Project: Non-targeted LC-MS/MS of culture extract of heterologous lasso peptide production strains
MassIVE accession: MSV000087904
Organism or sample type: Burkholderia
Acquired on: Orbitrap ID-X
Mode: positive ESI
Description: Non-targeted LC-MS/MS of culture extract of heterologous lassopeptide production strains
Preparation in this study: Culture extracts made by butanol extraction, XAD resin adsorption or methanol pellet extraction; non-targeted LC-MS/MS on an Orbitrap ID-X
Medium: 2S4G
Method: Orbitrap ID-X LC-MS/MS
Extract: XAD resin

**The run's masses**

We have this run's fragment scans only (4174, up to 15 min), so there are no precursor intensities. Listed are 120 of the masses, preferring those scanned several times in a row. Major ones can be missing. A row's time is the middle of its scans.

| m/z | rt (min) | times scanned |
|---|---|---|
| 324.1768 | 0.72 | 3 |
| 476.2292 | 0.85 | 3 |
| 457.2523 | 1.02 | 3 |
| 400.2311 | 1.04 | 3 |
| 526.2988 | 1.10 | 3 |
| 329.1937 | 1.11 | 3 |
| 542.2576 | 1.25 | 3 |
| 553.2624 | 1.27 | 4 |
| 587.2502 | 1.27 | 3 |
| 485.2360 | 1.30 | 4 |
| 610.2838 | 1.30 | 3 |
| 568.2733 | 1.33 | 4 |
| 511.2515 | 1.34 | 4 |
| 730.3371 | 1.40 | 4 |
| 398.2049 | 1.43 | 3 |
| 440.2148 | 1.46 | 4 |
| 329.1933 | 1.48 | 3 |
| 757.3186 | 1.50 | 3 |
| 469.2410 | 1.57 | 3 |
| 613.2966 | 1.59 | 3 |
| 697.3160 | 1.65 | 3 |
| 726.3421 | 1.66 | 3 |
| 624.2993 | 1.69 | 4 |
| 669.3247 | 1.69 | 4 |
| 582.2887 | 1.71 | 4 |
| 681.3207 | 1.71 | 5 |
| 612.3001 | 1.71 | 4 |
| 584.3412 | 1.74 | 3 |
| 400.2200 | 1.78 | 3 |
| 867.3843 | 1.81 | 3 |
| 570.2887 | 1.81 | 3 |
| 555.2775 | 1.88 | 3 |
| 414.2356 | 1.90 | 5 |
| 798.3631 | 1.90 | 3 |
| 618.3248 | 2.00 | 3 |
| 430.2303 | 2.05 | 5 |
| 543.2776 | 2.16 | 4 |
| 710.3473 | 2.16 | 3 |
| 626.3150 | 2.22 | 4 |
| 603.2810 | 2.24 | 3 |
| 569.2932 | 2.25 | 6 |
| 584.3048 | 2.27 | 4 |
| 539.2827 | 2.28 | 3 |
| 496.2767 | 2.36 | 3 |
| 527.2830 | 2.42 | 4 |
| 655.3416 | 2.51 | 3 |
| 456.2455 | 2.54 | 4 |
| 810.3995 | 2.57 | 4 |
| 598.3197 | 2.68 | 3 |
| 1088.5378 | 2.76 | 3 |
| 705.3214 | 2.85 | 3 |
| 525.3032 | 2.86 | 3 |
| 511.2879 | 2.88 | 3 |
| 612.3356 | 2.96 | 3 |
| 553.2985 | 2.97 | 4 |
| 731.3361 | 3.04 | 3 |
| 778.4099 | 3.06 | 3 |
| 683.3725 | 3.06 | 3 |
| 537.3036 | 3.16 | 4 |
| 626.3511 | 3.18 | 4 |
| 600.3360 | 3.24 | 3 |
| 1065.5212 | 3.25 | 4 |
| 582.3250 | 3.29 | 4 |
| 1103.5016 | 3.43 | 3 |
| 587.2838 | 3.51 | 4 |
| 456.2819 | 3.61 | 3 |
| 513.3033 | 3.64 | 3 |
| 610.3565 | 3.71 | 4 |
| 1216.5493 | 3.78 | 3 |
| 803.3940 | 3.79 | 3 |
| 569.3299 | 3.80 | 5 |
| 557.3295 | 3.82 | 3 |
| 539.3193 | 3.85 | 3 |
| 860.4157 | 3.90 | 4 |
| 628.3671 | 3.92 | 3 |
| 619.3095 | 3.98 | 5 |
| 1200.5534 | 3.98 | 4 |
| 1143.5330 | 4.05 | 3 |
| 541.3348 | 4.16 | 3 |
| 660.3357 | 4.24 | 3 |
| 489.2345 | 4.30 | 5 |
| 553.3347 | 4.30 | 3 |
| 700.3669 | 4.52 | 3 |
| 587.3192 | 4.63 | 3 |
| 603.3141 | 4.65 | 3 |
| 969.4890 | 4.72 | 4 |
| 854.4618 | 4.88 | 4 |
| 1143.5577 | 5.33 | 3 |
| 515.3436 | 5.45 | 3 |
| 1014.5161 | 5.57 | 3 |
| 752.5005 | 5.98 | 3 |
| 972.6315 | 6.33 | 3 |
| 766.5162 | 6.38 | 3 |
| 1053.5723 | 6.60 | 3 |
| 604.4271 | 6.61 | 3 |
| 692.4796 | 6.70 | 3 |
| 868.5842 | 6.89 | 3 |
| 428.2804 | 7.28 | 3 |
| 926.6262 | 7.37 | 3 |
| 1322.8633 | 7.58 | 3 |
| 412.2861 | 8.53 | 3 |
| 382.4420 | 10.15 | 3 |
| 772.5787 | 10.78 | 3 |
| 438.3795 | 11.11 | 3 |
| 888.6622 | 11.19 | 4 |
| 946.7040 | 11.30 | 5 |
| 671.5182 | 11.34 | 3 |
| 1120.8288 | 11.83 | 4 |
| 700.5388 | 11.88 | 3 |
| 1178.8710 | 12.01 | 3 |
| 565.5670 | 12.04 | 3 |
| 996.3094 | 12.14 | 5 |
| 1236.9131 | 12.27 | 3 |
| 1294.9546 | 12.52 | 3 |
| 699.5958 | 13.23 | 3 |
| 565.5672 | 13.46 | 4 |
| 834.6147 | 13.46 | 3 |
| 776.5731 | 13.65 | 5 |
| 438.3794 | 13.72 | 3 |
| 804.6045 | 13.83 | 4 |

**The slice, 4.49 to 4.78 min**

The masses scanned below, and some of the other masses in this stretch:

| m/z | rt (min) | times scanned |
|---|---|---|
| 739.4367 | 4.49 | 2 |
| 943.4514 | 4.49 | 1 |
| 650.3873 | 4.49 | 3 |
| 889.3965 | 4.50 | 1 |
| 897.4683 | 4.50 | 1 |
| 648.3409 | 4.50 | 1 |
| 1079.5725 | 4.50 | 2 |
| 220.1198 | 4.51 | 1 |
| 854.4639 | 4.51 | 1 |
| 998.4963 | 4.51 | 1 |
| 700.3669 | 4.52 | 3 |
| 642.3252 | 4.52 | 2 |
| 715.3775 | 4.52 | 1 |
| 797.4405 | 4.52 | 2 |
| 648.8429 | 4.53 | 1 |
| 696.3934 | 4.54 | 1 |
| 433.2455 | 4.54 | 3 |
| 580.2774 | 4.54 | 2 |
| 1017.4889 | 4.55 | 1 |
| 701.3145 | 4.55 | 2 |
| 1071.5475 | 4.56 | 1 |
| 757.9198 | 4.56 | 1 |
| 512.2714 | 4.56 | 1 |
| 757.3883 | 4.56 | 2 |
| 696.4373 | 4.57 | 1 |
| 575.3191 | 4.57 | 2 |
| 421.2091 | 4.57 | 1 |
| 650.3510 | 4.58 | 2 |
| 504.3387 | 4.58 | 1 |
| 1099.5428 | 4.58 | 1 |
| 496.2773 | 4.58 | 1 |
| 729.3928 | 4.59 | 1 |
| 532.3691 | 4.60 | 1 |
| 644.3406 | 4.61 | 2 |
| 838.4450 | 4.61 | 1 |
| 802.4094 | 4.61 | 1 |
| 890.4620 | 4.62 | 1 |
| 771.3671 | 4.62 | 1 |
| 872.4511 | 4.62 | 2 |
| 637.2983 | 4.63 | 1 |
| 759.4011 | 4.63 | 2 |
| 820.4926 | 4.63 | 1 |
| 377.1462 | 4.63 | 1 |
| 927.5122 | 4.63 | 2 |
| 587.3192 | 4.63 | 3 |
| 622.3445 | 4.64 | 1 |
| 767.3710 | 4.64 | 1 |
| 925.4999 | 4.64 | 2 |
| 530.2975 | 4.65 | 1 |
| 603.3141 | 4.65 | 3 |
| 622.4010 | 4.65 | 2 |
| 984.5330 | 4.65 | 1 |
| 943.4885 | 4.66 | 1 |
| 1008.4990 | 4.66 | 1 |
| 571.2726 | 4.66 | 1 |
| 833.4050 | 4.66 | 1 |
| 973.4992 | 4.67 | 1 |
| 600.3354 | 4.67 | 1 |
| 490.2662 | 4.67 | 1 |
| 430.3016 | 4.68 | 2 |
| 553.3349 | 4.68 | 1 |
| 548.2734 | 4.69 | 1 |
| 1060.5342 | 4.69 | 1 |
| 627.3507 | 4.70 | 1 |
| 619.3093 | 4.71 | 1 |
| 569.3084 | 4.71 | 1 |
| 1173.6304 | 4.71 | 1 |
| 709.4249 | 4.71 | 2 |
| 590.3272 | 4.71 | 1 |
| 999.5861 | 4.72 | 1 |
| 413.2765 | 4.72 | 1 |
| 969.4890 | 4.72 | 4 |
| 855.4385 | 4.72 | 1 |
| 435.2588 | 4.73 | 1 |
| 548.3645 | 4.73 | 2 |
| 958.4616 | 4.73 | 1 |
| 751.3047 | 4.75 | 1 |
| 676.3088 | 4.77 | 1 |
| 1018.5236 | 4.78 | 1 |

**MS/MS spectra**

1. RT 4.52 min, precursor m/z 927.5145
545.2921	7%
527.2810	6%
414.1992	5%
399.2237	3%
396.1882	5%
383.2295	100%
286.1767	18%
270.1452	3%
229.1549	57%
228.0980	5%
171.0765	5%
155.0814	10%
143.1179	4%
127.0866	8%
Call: Fragments with one fitting formula: 171.0765 C7H11N2O3+. No formula scored well. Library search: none.

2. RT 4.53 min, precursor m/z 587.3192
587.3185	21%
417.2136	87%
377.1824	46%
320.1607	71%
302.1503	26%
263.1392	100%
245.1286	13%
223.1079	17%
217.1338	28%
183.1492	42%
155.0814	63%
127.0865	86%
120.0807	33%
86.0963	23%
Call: Likely formula C29H42N6O7 ([M+H]+, ion C29H43N6O7+).
Annotated peaks: 587.3185: precursor; 417.2136: C21H29N4O5+; 377.1824: C18H25N4O5+; 320.1607: C16H22N3O4+; 302.1503: C16H20N3O3+; 263.1392: C14H19N2O3+; 245.1286: C14H17N2O2+; 223.1079: C11H15N2O3+; 217.1338: C13H17N2O+; 183.1492: C10H19N2O+; 120.0807: C8H10N+; 86.0963: C5H12N+

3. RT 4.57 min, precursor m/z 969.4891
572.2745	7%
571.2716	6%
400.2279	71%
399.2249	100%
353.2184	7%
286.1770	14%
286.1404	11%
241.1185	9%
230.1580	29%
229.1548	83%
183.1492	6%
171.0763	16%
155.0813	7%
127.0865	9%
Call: Fragments with one fitting formula: 171.0763 C7H11N2O3+. No formula scored well. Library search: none.

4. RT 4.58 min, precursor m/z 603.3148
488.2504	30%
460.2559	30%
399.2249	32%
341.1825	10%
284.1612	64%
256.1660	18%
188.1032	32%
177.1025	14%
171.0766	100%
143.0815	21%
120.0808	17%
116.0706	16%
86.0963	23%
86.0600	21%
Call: Likely formula C29H42N6O8 ([M+H]+, ion C29H43N6O8+).
Annotated peaks: 488.2504: C24H34N5O6+; 460.2559: C23H34N5O5+; 399.2249: C18H31N4O6+; 341.1825: C15H25N4O5+; 284.1612: C13H22N3O4+; 256.1660: C12H22N3O3+; 188.1032: C7H14N3O3+; 177.1025: C10H13N2O+; 171.0766: C7H11N2O3+; 143.0815: C6H11N2O2+; 120.0808: C8H10N+; 116.0706: C5H10NO2+; 86.0963: C5H12N+; 86.0600: C4H8NO+

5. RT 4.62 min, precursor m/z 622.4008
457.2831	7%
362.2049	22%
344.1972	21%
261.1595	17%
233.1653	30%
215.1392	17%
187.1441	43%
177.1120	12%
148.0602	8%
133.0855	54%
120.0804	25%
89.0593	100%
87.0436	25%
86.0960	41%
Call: Best ion formula, uncertain: C27H60NO14+.
Annotated peaks: 177.1120: C8H17O4+; 133.0855: C6H13O3+; 89.0593: C4H9O2+; 87.0436: C4H7O2+

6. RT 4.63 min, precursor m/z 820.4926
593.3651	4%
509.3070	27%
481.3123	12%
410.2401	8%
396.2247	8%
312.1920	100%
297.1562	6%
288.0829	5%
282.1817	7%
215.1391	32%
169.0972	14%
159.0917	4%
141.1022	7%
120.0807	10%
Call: Fragments with one fitting formula: 169.0972 C8H13N2O2+, 141.1022 C7H13N2O+, 120.0807 C8H10N+. No formula scored well. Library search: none.

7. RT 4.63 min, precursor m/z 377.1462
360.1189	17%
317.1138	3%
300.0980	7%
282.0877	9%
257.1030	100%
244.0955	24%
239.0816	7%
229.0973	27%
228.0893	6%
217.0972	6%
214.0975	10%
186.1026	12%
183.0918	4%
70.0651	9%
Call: [M+H]+ of C17H20N4O6, probably Riboflavin, Cc1cc2nc3c(=O)[nH]c(=O)nc-3n(CC(O)C(O)C(O)CO)c2cc1C. Likely class: Pteridines and derivatives.
Annotated peaks: 360.1189: C17H18N3O6+ loss of NH3; 300.0980: C15H14N3O4+ loss of C2H7NO2; 282.0877: C15H12N3O3+; 244.0955: C12H12N4O2+•; 239.0816: C14H11N2O2+; 229.0973: C13H13N2O2+; 217.0972: C12H13N2O2+; 214.0975: C12H12N3O+; 186.1026: C11H12N3+; 70.0651: C4H8N+
Chance of each structure for C17H20N4O6 [M+H]+: 80% Riboflavin, Cc1cc2nc3c(=O)[nH]c(=O)nc-3n(CC(O)C(O)C(O)CO)c2cc1C; 20% none of these

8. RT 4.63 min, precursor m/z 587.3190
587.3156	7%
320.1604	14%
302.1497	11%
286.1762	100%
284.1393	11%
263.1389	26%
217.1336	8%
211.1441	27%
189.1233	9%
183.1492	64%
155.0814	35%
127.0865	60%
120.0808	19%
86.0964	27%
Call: Likely formula C29H42N6O7 ([M+H]+, ion C29H43N6O7+). Likely class: Polypeptides.
Annotated peaks: 587.3156: precursor; 320.1604: C16H22N3O4+; 302.1497: C16H20N3O3+; 286.1762: C13H24N3O4+; 284.1393: C16H18N3O2+; 263.1389: C14H19N2O3+; 217.1336: C13H17N2O+; 211.1441: C11H19N2O2+; 189.1233: C8H17N2O3+; 183.1492: C10H19N2O+; 120.0808: C8H10N+; 86.0964: C5H12N+
Chance of each structure for C29H42N6O7 [M+H]+: 13% CC(C)CC(NC(=O)C1CCCN1C(=O)C(Cc1ccccc1)NC(=O)C1CCCN1C(=O)CN)C(=O)NCC(=O)O (in silico); 6% CCC(C)C(NC(=O)C1CCCN1C(=O)C(Cc1ccccc1)NC(=O)C1CCCN1C(=O)CN)C(=O)NCC(=O)O (in silico); 81% none of these

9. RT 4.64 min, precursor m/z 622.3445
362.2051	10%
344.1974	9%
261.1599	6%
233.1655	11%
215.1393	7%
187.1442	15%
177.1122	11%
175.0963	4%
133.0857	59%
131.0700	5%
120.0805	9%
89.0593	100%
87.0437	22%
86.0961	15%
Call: Fragments with one fitting formula: 120.0805 C8H10N+, 89.0593 C4H9O2+, 87.0437 C4H7O2+, 86.0961 C5H12N+. No formula scored well. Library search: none.

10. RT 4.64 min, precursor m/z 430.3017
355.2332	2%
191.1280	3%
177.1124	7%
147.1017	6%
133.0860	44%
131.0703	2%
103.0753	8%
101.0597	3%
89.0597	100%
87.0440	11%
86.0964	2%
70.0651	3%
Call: Likely formula C19H40O9 ([M+NH4]+, ion C19H44NO9+). Likely class: Organooxygen compounds.
Annotated peaks: 177.1124: C8H17O4+; 147.1017: C7H15O3+; 133.0860: C6H13O3+; 103.0753: C5H11O2+; 89.0597: C4H9O2+; 87.0440: C4H7O2+

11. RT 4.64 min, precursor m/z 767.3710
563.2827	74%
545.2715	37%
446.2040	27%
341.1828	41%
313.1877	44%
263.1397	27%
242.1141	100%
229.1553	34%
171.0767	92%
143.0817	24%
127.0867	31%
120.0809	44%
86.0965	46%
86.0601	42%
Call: Fragments with one fitting formula: 171.0767 C7H11N2O3+, 143.0817 C6H11N2O2+, 120.0809 C8H10N+, 86.0965 C5H12N+, 86.0601 C4H8NO+. No formula scored well. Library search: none.

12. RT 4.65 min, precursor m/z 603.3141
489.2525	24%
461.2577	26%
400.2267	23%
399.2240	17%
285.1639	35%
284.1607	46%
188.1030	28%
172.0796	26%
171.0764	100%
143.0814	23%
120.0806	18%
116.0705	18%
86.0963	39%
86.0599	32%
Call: Likely formula C29H42N6O8 ([M+H]+, ion C29H43N6O8+).
Annotated peaks: 399.2240: C18H31N4O6+; 285.1639: C22H21+; 284.1607: C13H22N3O4+; 188.1030: C7H14N3O3+; 171.0764: C7H11N2O3+; 143.0814: C6H11N2O2+; 120.0806: C8H10N+; 116.0705: C5H10NO2+; 86.0963: C5H12N+; 86.0599: C4H8NO+

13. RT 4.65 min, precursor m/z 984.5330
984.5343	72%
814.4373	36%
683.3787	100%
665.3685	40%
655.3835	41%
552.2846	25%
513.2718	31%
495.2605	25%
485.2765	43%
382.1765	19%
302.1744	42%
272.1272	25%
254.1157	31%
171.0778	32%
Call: No formula scored well. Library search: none.

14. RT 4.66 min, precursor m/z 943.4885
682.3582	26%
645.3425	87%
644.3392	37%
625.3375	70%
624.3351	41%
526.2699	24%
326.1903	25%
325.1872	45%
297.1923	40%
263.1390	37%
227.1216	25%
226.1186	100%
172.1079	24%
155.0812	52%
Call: Fragments with one fitting formula: 172.1079 C7H14N3O2+. No formula scored well. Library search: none.

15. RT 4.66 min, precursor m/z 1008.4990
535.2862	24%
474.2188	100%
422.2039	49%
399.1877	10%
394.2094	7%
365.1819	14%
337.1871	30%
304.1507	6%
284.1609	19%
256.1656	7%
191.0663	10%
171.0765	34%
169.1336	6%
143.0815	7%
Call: Fragments with one fitting formula: 171.0765 C7H11N2O3+, 169.1336 C9H17N2O+, 143.0815 C6H11N2O2+. No formula scored well. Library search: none.

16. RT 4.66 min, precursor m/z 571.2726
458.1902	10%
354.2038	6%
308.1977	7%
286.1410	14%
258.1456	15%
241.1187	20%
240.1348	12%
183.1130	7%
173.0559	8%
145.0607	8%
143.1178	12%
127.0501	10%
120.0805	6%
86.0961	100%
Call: Fragments with one fitting formula: 173.0559 C6H9N2O4+, 145.0607 C5H9N2O3+, 143.1178 C7H15N2O+, 127.0501 C5H7N2O2+, 120.0805 C8H10N+, 86.0961 C5H12N+. Tentative formulas, best first: C24H39N6O10+ 0.19. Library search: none.

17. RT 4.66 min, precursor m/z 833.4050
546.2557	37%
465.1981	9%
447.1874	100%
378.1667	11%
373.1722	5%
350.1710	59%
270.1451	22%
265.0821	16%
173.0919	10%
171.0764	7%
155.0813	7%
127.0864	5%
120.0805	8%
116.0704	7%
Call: Fragments with one fitting formula: 173.0919 C7H13N2O3+, 171.0764 C7H11N2O3+, 120.0805 C8H10N+, 116.0704 C5H10NO2+. No formula scored well. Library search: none.

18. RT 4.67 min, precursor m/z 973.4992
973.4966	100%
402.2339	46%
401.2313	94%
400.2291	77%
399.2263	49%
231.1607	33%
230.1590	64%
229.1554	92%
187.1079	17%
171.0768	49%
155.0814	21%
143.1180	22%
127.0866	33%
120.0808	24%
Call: Fragments with one fitting formula: 171.0768 C7H11N2O3+, 143.1180 C7H15N2O+, 120.0808 C8H10N+. No formula scored well. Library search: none.

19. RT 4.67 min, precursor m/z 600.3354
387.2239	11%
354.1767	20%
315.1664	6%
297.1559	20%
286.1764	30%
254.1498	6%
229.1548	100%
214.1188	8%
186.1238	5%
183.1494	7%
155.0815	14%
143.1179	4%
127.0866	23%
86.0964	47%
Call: Fragments with one fitting formula: 86.0964 C5H12N+. No formula scored well. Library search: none.

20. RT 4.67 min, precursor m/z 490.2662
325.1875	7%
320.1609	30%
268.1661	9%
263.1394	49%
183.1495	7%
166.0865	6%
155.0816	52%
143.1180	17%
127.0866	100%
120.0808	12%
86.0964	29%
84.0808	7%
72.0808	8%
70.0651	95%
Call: Tentatively CC(C)CC(NC(=O)C1CCCN1C(=O)CN)C(=O)NCC(=O)NC(Cc1ccccc1)C(=O)O or a related isomer (C24H35N5O6, [M+H]+).
Annotated peaks: 325.1875: C15H25N4O4+; 320.1609: C16H22N3O4+; 268.1661: C13H22N3O3+; 263.1394: C14H19N2O3+; 183.1495: C10H19N2O+; 166.0865: C9H12NO2+; 143.1180: C7H15N2O+; 120.0808: C8H10N+; 86.0964: C5H12N+; 84.0808: C5H10N+; 72.0808: C4H10N+; 70.0651: C4H8N+

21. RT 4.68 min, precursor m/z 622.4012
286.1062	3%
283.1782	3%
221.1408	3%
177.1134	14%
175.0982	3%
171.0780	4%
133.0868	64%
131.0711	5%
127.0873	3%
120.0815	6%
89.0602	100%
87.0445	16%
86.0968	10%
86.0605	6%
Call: Likely formula C27H56O14 ([M+NH4]+, ion C27H60NO14+). Likely class: Organooxygen compounds.
Annotated peaks: 133.0868: C6H13O3+; 131.0711: C6H11O3+; 89.0602: C4H9O2+; 87.0445: C4H7O2+

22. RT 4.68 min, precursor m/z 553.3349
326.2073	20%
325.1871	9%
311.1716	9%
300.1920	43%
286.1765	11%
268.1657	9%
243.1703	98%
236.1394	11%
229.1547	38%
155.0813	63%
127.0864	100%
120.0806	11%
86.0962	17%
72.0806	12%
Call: Best ion formula, uncertain: C26H45N6O7+. This ion alone may not settle the call.
Annotated peaks: 326.2073: C16H28N3O4+; 325.1871: C15H25N4O4+; 311.1716: C14H23N4O4+; 300.1920: C14H26N3O4+; 286.1765: C13H24N3O4+; 268.1657: C13H22N3O3+; 243.1703: C12H23N2O3+; 236.1394: C12H18N3O2+; 229.1547: C11H21N2O3+; 120.0806: C8H10N+; 86.0962: C5H12N+; 72.0806: C4H10N+

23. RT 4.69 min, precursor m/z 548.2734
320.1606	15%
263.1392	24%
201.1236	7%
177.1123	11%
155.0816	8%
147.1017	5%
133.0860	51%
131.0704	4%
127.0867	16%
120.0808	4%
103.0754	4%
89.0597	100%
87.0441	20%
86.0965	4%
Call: Likely formula C26H37N5O8 ([M+H]+, ion C26H38N5O8+). A better scan would help confirm this.
Annotated peaks: 320.1606: C16H22N3O4+; 263.1392: C14H19N2O3+; 201.1236: C9H17N2O3+; 177.1123: C8H17O4+; 147.1017: C7H15O3+; 133.0860: C6H13O3+; 131.0704: C6H11O3+; 103.0754: C5H11O2+; 89.0597: C4H9O2+; 87.0441: C4H7O2+

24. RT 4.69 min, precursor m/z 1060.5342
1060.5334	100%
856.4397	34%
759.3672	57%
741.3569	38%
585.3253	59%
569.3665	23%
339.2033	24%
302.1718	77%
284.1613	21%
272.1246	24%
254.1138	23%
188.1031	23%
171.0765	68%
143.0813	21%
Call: Fragments with one fitting formula: 171.0765 C7H11N2O3+, 143.0813 C6H11N2O2+. No formula scored well. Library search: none.

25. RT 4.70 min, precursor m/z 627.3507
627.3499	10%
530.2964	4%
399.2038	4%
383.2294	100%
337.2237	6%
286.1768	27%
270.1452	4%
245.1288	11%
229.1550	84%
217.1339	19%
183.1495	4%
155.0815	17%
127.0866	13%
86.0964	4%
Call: Likely Isoleucine, L-prolyl-phenylalanyl-prolylglycyl-prolyl-, CCC(C)C(NC(=O)C1CCCN1C(=O)CNC(=O)C1CCCN1C(=O)C(Cc1ccccc1)NC(=O)C1CCCN1)C(=O)O or a close isomer (C32H46N6O7, [M+H]+). Likely class: Polypeptides.
Annotated peaks: 627.3499: precursor; 383.2294: C18H31N4O5+; 286.1768: C13H24N3O4+; 270.1452: C12H20N3O4+; 245.1288: C14H17N2O2+; 229.1550: C11H21N2O3+; 217.1339: C13H17N2O+; 86.0964: C5H12N+

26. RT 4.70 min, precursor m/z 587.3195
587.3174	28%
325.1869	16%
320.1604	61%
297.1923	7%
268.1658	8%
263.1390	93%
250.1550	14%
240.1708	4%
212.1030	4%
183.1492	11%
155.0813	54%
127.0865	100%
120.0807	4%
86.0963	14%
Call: Likely formula C29H42N6O7 ([M+H]+, ion C29H43N6O7+). Likely class: Polypeptides.
Annotated peaks: 587.3174: precursor; 325.1869: C15H25N4O4+; 320.1604: C16H22N3O4+; 268.1658: C13H22N3O3+; 263.1390: C14H19N2O3+; 250.1550: C13H20N3O2+; 240.1708: C12H22N3O2+; 212.1030: C9H14N3O3+; 183.1492: C10H19N2O+; 86.0963: C5H12N+
Chance of each structure for C29H42N6O7 [M+H]+: 12% CC(C)CC(NC(=O)C1CCCN1C(=O)CN)C(=O)NCC(=O)N1CCCC1C(=O)NC(Cc1ccccc1)C(=O)O (in silico); 88% none of these

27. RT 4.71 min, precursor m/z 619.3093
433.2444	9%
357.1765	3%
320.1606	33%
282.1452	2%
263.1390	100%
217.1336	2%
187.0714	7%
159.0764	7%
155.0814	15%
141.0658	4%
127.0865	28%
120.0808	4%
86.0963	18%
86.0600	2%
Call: Best ion formula, uncertain: C29H43N6O9+.
Annotated peaks: 320.1606: C16H22N3O4+; 263.1390: C14H19N2O3+; 187.0714: C7H11N2O4+; 159.0764: C6H11N2O3+; 141.0658: C6H9N2O2+; 86.0963: C5H12N+

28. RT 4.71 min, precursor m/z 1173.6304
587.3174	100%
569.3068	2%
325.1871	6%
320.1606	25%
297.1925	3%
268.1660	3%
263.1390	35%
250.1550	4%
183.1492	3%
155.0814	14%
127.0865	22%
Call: Appears at about the same time as scan 2, and the two masses fit one molecule, C29H42N6O7, as [M+H]+ there and [2M+H]+ here. The ion is then C58H85N12O14+.

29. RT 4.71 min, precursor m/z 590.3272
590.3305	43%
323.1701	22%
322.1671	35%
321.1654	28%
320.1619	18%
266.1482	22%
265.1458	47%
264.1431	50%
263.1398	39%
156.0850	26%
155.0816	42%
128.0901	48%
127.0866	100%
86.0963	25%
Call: Fragments with one fitting formula: 86.0963 C5H12N+. No formula scored well. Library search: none.

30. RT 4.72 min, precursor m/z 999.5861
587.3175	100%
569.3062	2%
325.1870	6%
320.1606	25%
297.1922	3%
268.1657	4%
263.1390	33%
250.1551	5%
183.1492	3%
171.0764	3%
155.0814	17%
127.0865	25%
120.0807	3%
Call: No formula scored well. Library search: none.

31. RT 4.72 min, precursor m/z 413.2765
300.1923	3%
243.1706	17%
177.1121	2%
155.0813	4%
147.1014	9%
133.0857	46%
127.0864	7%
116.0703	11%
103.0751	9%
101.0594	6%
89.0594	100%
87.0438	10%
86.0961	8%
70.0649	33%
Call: Appears at about the same time as scan 10, and together they fit one molecule, C19H40O9, as [M+NH4]+ there and [M+H]+ here. Going by this scan only: Fragments with one fitting formula: 116.0703 C5H10NO2+, 89.0594 C4H9O2+, 87.0438 C4H7O2+, 86.0961 C5H12N+, 70.0649 C4H8N+. Tentative formulas, best first: C20H37N4O5+ 0.38. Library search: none.

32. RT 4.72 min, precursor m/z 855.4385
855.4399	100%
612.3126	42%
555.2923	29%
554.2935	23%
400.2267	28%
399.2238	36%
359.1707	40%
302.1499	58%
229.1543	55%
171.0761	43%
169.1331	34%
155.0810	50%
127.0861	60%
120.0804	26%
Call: Fragments with one fitting formula: 171.0761 C7H11N2O3+, 120.0804 C8H10N+. No formula scored well. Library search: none.

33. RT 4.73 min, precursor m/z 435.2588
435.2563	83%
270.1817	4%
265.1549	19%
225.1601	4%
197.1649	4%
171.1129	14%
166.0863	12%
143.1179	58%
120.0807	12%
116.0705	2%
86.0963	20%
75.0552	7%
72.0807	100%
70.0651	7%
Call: Fragments with one fitting formula: 171.1129 C8H15N2O2+, 143.1179 C7H15N2O+, 120.0807 C8H10N+, 86.0963 C5H12N+, 75.0552 C2H7N2O+, 72.0807 C4H10N+, 70.0651 C4H8N+. No formula scored well. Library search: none.

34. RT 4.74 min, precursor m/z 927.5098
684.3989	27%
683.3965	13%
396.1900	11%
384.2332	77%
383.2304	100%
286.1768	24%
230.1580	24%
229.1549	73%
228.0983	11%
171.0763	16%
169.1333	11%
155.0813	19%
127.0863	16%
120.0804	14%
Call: Fragments with one fitting formula: 171.0763 C7H11N2O3+, 120.0804 C8H10N+. No formula scored well. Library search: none.

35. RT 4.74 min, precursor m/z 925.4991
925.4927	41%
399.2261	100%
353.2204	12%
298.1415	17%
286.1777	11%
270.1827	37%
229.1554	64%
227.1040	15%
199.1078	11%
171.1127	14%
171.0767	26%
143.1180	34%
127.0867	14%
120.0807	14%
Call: Fragments with one fitting formula: 171.0767 C7H11N2O3+, 143.1180 C7H15N2O+, 120.0807 C8H10N+. No formula scored well. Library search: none.

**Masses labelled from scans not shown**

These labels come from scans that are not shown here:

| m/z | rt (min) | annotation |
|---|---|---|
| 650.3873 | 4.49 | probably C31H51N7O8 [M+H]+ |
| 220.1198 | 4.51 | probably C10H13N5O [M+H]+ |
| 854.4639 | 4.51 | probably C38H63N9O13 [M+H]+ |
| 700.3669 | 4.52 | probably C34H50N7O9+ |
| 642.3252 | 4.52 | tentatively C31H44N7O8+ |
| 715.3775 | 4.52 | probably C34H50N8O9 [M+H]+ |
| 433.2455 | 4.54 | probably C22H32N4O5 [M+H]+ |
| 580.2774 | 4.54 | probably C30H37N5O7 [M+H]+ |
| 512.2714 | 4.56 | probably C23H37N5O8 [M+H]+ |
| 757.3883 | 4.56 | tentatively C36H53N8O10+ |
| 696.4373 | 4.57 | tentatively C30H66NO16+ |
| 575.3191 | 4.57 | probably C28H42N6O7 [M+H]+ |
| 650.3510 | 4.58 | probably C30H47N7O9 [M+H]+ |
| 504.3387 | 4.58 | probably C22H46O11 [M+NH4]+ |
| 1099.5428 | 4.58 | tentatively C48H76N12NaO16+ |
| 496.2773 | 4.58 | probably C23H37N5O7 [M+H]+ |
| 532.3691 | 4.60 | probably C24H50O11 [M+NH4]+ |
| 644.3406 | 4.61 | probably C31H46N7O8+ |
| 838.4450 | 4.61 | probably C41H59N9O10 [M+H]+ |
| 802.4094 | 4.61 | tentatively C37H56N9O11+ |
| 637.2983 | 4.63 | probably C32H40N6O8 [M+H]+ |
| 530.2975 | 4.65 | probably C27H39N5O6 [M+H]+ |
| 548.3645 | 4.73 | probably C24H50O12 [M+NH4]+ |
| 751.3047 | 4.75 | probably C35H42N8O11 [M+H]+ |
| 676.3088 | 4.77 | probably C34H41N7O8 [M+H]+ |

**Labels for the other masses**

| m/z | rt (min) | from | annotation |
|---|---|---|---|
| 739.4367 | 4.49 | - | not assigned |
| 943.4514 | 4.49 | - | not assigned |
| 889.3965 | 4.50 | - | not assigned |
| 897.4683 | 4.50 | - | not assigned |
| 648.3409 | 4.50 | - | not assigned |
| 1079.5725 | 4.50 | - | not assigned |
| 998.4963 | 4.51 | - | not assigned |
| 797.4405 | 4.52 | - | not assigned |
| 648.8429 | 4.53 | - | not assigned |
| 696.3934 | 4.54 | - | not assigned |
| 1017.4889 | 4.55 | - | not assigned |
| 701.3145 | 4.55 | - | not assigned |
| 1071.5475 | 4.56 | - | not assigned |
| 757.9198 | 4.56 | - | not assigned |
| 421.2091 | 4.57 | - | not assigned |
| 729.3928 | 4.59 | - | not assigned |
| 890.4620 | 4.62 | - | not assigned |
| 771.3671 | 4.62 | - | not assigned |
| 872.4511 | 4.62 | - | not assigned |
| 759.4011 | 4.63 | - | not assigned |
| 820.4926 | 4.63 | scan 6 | not assigned |
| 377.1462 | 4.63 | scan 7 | likely Riboflavin, C17H20N4O6 [M+H]+ |
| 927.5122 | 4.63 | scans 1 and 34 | not assigned |
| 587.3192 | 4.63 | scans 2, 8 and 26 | probably C29H42N6O7 [M+H]+ |
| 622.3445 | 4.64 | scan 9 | not assigned |
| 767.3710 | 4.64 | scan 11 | not assigned |
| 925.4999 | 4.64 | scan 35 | not assigned |
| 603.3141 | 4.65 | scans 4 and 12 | probably C29H42N6O8 [M+H]+ |
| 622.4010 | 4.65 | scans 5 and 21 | probably C27H56O14 [M+NH4]+ |
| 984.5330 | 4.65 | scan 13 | not assigned |
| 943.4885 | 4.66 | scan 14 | not assigned |
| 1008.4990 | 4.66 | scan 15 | not assigned |
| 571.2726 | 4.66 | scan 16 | not assigned |
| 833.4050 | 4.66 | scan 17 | not assigned |
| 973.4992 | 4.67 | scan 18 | not assigned |
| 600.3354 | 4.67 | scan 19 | not assigned |
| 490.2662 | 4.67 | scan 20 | tentatively CC(C)CC(NC(=O)C1CCCN1C(=O)CN)C(=O)NCC(=O)NC(Cc1ccccc1)C(=O)O or an isomer, C24H35N5O6 [M+H]+ |
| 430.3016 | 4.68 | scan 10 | probably C19H40O9 [M+NH4]+, in a PEG-type series, so probably a contaminant |
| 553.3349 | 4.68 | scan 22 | tentatively C26H45N6O7+ |
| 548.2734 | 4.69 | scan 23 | probably C26H37N5O8 [M+H]+ |
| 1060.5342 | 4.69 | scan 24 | not assigned |
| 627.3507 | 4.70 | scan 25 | likely Isoleucine, L-prolyl-phenylalanyl-prolylglycyl-prolyl- or an isomer, C32H46N6O7 [M+H]+ |
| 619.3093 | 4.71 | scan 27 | tentatively C29H43N6O9+ |
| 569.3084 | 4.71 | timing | probably [M+H-H2O]+ of the molecule that gives 587.3192 (C29H42N6O7) |
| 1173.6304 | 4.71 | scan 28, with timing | probably [2M+H]+ of the molecule that gives 587.3192 (C29H42N6O7) |
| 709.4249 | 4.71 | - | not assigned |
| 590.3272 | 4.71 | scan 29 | not assigned |
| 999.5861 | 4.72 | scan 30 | not assigned |
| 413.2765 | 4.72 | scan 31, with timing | probably [M+H]+ of the molecule that gives 430.3016 (C19H40O9), in a PEG-type series, so probably a contaminant |
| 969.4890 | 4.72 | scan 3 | not assigned |
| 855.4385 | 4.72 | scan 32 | not assigned |
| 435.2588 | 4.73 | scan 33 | not assigned |
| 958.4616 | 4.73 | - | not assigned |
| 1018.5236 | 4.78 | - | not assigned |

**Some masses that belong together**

- At 4.63 min, 3 masses probably come from one molecule, C29H42N6O7: 587.3192 [M+H]+, 569.3084 [M+H-H2O]+ and 1173.6304 [2M+H]+.
- At 4.68 min, 2 masses probably come from one molecule, C19H40O9, in a PEG-type series, so probably a contaminant: 430.3016 [M+NH4]+ and 413.2765 [M+H]+.